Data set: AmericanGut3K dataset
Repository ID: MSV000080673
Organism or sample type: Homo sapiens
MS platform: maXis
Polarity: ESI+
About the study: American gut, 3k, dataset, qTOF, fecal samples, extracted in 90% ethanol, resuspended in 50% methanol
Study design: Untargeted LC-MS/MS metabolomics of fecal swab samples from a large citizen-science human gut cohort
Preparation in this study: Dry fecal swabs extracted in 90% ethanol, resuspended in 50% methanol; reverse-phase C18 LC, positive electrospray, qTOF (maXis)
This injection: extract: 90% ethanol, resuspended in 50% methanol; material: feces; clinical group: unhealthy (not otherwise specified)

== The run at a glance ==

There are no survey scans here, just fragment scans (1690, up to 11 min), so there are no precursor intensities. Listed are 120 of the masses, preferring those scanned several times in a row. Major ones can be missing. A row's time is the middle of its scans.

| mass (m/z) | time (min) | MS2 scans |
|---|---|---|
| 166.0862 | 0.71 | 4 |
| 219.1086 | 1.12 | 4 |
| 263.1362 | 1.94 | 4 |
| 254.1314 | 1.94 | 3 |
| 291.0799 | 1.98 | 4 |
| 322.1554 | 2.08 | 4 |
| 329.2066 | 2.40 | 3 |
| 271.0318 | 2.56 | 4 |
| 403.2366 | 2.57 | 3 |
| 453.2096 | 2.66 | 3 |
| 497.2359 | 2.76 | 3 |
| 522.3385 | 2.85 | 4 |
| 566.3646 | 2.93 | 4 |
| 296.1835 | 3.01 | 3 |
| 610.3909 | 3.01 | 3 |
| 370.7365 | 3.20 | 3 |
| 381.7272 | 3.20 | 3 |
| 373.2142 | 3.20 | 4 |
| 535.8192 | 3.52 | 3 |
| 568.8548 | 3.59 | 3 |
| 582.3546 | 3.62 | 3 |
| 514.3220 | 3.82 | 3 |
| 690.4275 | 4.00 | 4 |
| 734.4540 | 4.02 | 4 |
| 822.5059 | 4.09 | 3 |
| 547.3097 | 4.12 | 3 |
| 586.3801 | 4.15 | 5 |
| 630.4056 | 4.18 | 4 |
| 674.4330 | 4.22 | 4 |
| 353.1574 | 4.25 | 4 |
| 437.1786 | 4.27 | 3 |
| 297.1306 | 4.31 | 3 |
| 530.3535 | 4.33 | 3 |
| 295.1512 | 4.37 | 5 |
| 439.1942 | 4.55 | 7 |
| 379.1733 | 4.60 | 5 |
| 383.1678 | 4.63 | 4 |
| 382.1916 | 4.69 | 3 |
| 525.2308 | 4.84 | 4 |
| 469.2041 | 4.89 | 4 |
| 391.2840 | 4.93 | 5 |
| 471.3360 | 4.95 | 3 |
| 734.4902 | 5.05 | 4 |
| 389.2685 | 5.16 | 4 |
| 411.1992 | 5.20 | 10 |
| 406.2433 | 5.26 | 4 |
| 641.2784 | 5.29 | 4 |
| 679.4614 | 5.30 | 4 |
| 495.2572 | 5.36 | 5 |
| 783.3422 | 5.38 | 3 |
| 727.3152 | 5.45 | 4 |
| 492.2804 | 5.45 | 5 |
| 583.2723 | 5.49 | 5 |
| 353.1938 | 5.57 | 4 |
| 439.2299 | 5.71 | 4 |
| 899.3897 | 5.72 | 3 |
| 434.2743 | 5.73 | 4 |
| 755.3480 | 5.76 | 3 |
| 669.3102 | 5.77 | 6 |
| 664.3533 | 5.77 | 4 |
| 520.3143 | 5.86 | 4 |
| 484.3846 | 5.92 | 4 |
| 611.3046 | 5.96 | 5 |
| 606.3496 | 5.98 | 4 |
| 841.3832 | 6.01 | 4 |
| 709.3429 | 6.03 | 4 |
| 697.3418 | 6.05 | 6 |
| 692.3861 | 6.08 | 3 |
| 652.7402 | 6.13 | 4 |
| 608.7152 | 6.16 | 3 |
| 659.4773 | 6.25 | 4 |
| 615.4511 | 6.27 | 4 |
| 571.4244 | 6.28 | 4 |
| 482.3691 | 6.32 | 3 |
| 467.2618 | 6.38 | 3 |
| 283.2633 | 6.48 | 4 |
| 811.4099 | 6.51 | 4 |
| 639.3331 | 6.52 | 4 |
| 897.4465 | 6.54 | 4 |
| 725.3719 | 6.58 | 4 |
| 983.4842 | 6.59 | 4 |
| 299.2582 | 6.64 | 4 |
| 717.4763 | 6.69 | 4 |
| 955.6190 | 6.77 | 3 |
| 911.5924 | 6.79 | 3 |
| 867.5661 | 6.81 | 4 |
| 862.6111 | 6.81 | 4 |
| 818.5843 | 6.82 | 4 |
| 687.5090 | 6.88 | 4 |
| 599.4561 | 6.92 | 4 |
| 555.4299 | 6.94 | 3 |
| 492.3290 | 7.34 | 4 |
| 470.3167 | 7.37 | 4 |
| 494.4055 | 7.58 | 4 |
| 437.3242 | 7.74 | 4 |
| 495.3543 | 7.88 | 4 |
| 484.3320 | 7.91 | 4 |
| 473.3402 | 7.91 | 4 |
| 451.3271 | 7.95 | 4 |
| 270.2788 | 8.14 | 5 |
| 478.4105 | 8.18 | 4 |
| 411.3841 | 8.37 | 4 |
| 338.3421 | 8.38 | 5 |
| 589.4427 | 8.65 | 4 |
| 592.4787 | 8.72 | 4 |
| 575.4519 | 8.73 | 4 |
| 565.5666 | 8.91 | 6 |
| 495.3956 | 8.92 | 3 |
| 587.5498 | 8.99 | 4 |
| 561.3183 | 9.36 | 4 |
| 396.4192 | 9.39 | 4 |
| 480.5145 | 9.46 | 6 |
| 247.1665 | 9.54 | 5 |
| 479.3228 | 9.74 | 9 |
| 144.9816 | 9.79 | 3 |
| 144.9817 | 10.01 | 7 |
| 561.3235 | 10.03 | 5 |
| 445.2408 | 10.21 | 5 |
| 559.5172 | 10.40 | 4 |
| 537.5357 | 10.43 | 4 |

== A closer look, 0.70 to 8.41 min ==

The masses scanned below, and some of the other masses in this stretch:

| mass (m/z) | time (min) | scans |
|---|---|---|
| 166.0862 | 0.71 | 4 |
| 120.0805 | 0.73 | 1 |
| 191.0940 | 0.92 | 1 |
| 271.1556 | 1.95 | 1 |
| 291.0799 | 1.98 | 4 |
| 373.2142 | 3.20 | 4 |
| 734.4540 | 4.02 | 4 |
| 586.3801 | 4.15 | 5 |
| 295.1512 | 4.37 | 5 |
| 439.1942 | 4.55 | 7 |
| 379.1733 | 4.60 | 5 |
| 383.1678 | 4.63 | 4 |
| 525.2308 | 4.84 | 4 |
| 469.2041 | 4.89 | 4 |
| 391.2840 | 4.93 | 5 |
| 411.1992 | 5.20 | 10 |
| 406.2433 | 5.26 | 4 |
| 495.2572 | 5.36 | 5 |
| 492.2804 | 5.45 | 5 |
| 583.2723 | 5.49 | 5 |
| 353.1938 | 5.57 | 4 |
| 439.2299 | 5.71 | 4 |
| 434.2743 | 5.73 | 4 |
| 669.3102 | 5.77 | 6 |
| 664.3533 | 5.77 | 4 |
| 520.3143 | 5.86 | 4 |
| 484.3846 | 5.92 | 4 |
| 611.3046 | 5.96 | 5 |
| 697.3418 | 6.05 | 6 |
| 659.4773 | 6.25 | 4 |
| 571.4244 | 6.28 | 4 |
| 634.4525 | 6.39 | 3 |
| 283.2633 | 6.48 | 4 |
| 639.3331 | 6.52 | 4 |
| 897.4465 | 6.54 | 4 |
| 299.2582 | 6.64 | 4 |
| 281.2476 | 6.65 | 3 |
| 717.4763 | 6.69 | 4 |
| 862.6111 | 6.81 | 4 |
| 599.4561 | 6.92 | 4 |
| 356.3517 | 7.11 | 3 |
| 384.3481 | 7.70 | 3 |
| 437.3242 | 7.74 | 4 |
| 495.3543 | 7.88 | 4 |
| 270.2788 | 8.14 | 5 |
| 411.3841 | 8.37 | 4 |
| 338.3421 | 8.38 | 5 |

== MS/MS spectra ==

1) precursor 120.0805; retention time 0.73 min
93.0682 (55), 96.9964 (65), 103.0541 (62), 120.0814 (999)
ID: The ion is C8H10N+. This scan alone may not settle the call.

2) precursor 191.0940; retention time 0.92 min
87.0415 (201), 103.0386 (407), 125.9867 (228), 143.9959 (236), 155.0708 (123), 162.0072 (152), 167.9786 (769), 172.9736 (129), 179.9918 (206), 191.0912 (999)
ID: Not annotated.

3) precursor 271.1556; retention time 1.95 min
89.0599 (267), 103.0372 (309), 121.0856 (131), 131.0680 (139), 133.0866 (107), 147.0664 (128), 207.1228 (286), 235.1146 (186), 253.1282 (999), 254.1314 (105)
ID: By mass alone: 121.0856 C5H13O3+, 89.0599 C4H9O2+.

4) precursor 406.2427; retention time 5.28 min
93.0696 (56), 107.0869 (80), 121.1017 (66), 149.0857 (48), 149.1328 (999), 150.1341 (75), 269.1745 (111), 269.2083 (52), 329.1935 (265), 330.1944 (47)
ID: Ion C19H36NO8+, likely [M+NH4]+ of C19H32O8; structure open.
Peaks:
m/z 93.0696 C7H9+
m/z 121.1017 C9H13+
m/z 149.1328 C11H17+
m/z 269.1745 C15H25O4+
m/z 329.1935 C17H29O6+ loss of C2H7NO2

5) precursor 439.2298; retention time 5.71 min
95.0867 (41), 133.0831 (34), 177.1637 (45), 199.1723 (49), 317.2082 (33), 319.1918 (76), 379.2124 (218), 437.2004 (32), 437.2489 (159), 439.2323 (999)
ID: Ion C21H36NaO8+, likely [M+Na]+ of C21H36O8; structure open.
Peaks:
m/z 177.1637 C13H21+
m/z 317.2082 C18H30NaO3+
m/z 319.1918 C19H27O4+
m/z 379.2124 C21H31O6+
m/z 439.2323 precursor

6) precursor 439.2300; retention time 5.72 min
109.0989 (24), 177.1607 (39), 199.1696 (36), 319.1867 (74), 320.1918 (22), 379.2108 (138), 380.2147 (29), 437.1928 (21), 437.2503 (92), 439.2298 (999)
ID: Ion C21H36NaO8+, likely [M+Na]+ of C21H36O8; structure open.
Peaks:
m/z 199.1696 C12H23O2+
m/z 319.1867 C17H28NaO4+
m/z 379.2108 C21H31O6+
m/z 439.2298 precursor

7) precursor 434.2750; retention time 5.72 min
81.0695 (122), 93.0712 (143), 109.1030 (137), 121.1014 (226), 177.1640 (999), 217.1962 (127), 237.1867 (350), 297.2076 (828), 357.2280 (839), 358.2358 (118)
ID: Elutes with scan 5, and together they fit one molecule, C21H36O8, as [M+Na]+ there and [M+NH4]+ here. The ion is then C21H40NO8+.
Peaks:
m/z 81.0695 C6H9+
m/z 121.1014 C9H13+
m/z 177.1640 C13H21+
m/z 297.2076 C20H27NO+•
m/z 357.2280 C19H33O6+ loss of C2H7NO2

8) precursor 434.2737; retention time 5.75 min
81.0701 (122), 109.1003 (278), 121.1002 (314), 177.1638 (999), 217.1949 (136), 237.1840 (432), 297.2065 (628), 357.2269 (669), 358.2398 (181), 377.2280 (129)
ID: Appears at about the same time as scan 5, and the two masses fit one molecule, C21H36O8, as [M+Na]+ there and [M+NH4]+ here. So this ion is probably C21H40NO8+.
Ranked candidates for C21H36O8 [M+NH4]+:
0.07 [7-acetyloxy-4,4-bis(3-acetyloxypropyl)heptyl] acetate, CC(=O)OCCCC(CCCOC(C)=O)(CCCOC(C)=O)CCCOC(C)=O
0.05 [(2S,3S,4R)-2,3,4-triacetyloxytridecyl] acetate, CCCCCCCCCC(OC(C)=O)C(OC(C)=O)C(COC(C)=O)OC(C)=O
0.88 not listed
Peaks:
m/z 81.0701 C6H9+
m/z 109.1003 C8H13+
m/z 121.1002 C9H13+
m/z 177.1638 C13H21+
m/z 217.1949 C16H25+
m/z 237.1840 C15H25O2+
m/z 297.2065 C17H29O4+
m/z 357.2269 C19H33O6+ loss of C2H7NO2

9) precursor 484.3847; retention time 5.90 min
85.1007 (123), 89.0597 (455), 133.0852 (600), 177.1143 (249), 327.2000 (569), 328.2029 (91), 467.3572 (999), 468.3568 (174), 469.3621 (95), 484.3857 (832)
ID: The ion is C24H54NO8+.
Peaks:
m/z 85.1007 C6H13+
m/z 89.0597 C4H9O2+
m/z 327.2000 C14H31O8+
m/z 467.3572 C24H51O8+ loss of NH3
m/z 484.3857 precursor

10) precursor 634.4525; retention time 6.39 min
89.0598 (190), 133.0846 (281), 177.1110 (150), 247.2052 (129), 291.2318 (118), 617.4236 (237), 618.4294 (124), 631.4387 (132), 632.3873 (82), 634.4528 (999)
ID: The ion is C33H64NO10+.
Peaks:
m/z 89.0598 C4H9O2+
m/z 247.2052 C17H27O+
m/z 291.2318 C19H31O2+
m/z 617.4236 C33H61O10+ loss of NH3
m/z 634.4528 precursor

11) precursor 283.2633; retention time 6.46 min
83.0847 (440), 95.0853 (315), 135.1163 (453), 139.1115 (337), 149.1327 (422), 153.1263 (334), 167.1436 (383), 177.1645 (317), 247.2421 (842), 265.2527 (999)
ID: The ion is C18H35O2+.
Peaks:
m/z 83.0847 C6H11+
m/z 95.0853 C7H11+
m/z 135.1163 C10H15+
m/z 139.1115 C9H15O+
m/z 149.1327 C11H17+
m/z 153.1263 C10H17O+
m/z 167.1436 C11H19O+
m/z 247.2421 C18H31+ loss of 2 H2O
m/z 265.2527 C18H33O+ loss of H2O

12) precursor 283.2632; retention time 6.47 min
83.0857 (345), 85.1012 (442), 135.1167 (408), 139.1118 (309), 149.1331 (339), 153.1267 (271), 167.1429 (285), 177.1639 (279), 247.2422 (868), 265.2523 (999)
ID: The ion is C18H35O2+.
Peaks:
m/z 83.0857 C6H11+
m/z 85.1012 C6H13+
m/z 135.1167 C10H15+
m/z 139.1118 C9H15O+
m/z 149.1331 C11H17+
m/z 153.1267 C10H17O+
m/z 167.1429 C11H19O+
m/z 247.2422 C18H31+ loss of 2 H2O
m/z 265.2523 C18H33O+ loss of H2O

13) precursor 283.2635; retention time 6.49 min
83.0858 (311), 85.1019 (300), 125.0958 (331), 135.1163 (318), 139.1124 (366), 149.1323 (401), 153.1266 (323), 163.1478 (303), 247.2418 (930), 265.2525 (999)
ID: The ion is C18H35O2+.
Peaks:
m/z 83.0858 C6H11+
m/z 85.1019 C6H13+
m/z 125.0958 C8H13O+
m/z 135.1163 C10H15+
m/z 139.1124 C9H15O+
m/z 149.1323 C11H17+
m/z 153.1266 C10H17O+
m/z 247.2418 C18H31+ loss of 2 H2O
m/z 265.2525 C18H33O+ loss of H2O

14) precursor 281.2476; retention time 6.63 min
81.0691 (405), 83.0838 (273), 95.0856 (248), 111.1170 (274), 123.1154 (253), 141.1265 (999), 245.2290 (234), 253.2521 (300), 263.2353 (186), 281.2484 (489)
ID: The ion is C18H33O2+.
Peaks:
m/z 81.0691 C6H9+
m/z 95.0856 C7H11+
m/z 111.1170 C8H15+
m/z 141.1265 C9H17O+
m/z 253.2521 C17H33O+ loss of CO
m/z 263.2353 C18H31O+ loss of H2O
m/z 281.2484 precursor

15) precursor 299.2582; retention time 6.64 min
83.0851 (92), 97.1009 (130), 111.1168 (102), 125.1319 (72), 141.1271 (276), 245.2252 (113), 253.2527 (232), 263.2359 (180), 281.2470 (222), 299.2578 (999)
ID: The ion is C18H35O3+.
Peaks:
m/z 83.0851 C6H11+
m/z 97.1009 C7H13+
m/z 111.1168 C8H15+
m/z 125.1319 C9H17+
m/z 141.1271 C9H17O+
m/z 245.2252 C18H29+ loss of 3 H2O
m/z 253.2527 C17H33O+ loss of CH2O2
m/z 263.2359 C18H31O+ loss of 2 H2O
m/z 281.2470 C18H33O2+ loss of H2O
m/z 299.2578 precursor

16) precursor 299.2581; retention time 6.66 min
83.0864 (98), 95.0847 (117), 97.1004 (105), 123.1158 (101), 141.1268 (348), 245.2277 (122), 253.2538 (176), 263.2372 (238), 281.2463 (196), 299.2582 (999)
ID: The ion is C18H35O3+.
Peaks:
m/z 83.0864 C6H11+
m/z 95.0847 C7H11+
m/z 97.1004 C7H13+
m/z 123.1158 C9H15+
m/z 141.1268 C9H17O+
m/z 263.2372 C18H31O+ loss of 2 H2O
m/z 281.2463 C18H33O2+ loss of H2O
m/z 299.2582 precursor

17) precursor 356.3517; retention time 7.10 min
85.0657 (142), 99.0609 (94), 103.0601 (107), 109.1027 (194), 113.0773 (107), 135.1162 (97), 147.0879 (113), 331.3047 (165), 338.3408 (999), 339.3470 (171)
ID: The ion is C22H46NO2+.
Peaks:
m/z 135.1162 C10H15+
m/z 338.3408 C22H44NO+ loss of H2O

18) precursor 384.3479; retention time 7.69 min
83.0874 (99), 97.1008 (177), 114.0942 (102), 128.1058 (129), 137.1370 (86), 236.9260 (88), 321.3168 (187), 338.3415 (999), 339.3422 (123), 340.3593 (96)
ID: The ion is C23H46NO3+.
Ranked candidates for C23H45NO3 [M+H]+:
0.06 Serinolamide A, CCCCCCCCCCCCCC=CCCC(=O)N(C)C(CO)COC
0.04 5-(octadecylamino)-5-oxopentanoic acid, CCCCCCCCCCCCCCCCCCNC(=O)CCCC(=O)O
0.90 not listed
Peaks:
m/z 97.1008 C7H13+
m/z 128.1058 C7H14NO+
m/z 338.3415 C22H44NO+ loss of CH2O2

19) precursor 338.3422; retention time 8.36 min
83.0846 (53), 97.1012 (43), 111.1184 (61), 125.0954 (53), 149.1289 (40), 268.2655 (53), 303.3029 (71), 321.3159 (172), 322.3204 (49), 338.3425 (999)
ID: Ion C22H44NO+, likely [M+H]+ of C22H43NO; structure open. Class: Fatty Acyls.
Peaks:
m/z 83.0846 C6H11+
m/z 97.1012 C7H13+
m/z 125.0954 C8H13O+
m/z 303.3029 C22H39+ loss of H2O + NH3
m/z 321.3159 C22H41O+ loss of NH3
m/z 338.3425 precursor

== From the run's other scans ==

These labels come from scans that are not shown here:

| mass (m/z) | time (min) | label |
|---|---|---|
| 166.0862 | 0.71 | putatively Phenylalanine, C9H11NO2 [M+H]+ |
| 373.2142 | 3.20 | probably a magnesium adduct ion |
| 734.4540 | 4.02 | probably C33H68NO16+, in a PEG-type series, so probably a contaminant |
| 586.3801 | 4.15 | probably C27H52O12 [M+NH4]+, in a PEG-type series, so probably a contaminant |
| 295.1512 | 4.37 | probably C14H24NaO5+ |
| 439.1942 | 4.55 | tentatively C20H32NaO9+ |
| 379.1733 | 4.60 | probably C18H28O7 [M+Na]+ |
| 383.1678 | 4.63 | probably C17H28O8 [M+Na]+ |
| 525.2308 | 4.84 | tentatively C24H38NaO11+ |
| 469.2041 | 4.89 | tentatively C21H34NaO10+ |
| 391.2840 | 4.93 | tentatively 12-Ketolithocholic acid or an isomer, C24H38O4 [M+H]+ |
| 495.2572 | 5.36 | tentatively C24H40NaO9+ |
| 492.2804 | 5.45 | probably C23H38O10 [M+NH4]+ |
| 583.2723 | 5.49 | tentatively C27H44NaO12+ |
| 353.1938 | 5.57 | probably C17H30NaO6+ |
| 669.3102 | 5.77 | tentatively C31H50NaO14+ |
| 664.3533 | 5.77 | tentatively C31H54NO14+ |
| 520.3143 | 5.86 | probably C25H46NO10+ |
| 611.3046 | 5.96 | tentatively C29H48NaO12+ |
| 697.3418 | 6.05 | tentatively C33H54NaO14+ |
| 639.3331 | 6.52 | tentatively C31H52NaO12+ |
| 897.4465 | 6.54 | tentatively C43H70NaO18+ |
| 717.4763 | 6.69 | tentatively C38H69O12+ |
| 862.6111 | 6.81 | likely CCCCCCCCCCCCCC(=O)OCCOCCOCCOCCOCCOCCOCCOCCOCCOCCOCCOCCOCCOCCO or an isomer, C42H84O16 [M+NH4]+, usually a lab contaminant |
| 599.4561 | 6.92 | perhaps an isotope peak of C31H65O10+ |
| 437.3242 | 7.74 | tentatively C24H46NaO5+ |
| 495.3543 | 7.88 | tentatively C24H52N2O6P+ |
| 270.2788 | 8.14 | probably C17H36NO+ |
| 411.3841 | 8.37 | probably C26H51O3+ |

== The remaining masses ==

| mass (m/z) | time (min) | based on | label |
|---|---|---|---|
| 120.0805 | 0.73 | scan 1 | probably C8H10N+ |
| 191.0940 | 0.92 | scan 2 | unknown |
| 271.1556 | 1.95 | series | probably an ethoxylated polymer, one of a series 44.026 Da apart in neutral mass |
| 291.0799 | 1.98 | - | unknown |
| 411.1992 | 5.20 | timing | probably [M+Na]+ of the molecule that gives 406.2433 (C19H32O8) |
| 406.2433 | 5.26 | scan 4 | probably C19H32O8 [M+NH4]+ |
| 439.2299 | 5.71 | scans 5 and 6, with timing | probably [M+Na]+ of the molecule that gives 434.2743 (C21H36O8) |
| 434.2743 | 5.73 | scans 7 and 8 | probably C21H36O8 [M+NH4]+ |
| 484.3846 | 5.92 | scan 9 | C24H54NO8+, in a PEG-type series, so probably a contaminant |
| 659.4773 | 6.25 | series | probably an ethoxylated polymer, one of a series 44.026 Da apart in neutral mass |
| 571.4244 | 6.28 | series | probably an ethoxylated polymer, one of a series 44.026 Da apart in neutral mass |
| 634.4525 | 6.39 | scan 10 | C33H64NO10+, in a PEG-type series, so probably a contaminant |
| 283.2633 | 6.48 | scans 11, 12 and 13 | C18H35O2+ |
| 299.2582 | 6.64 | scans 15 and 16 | C18H35O3+ |
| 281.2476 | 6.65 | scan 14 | C18H33O2+ |
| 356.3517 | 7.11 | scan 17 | C22H46NO2+ |
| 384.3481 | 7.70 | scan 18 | C23H46NO3+ |
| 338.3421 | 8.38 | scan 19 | probably C22H43NO [M+H]+ |

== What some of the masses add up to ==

- At 5.26 min, 2 masses probably come from one molecule, C19H32O8: 406.2433 [M+NH4]+ and 411.1992 [M+Na]+.
- At 5.73 min, 2 masses probably come from one molecule, C21H36O8: 434.2743 [M+NH4]+ and 439.2299 [M+Na]+.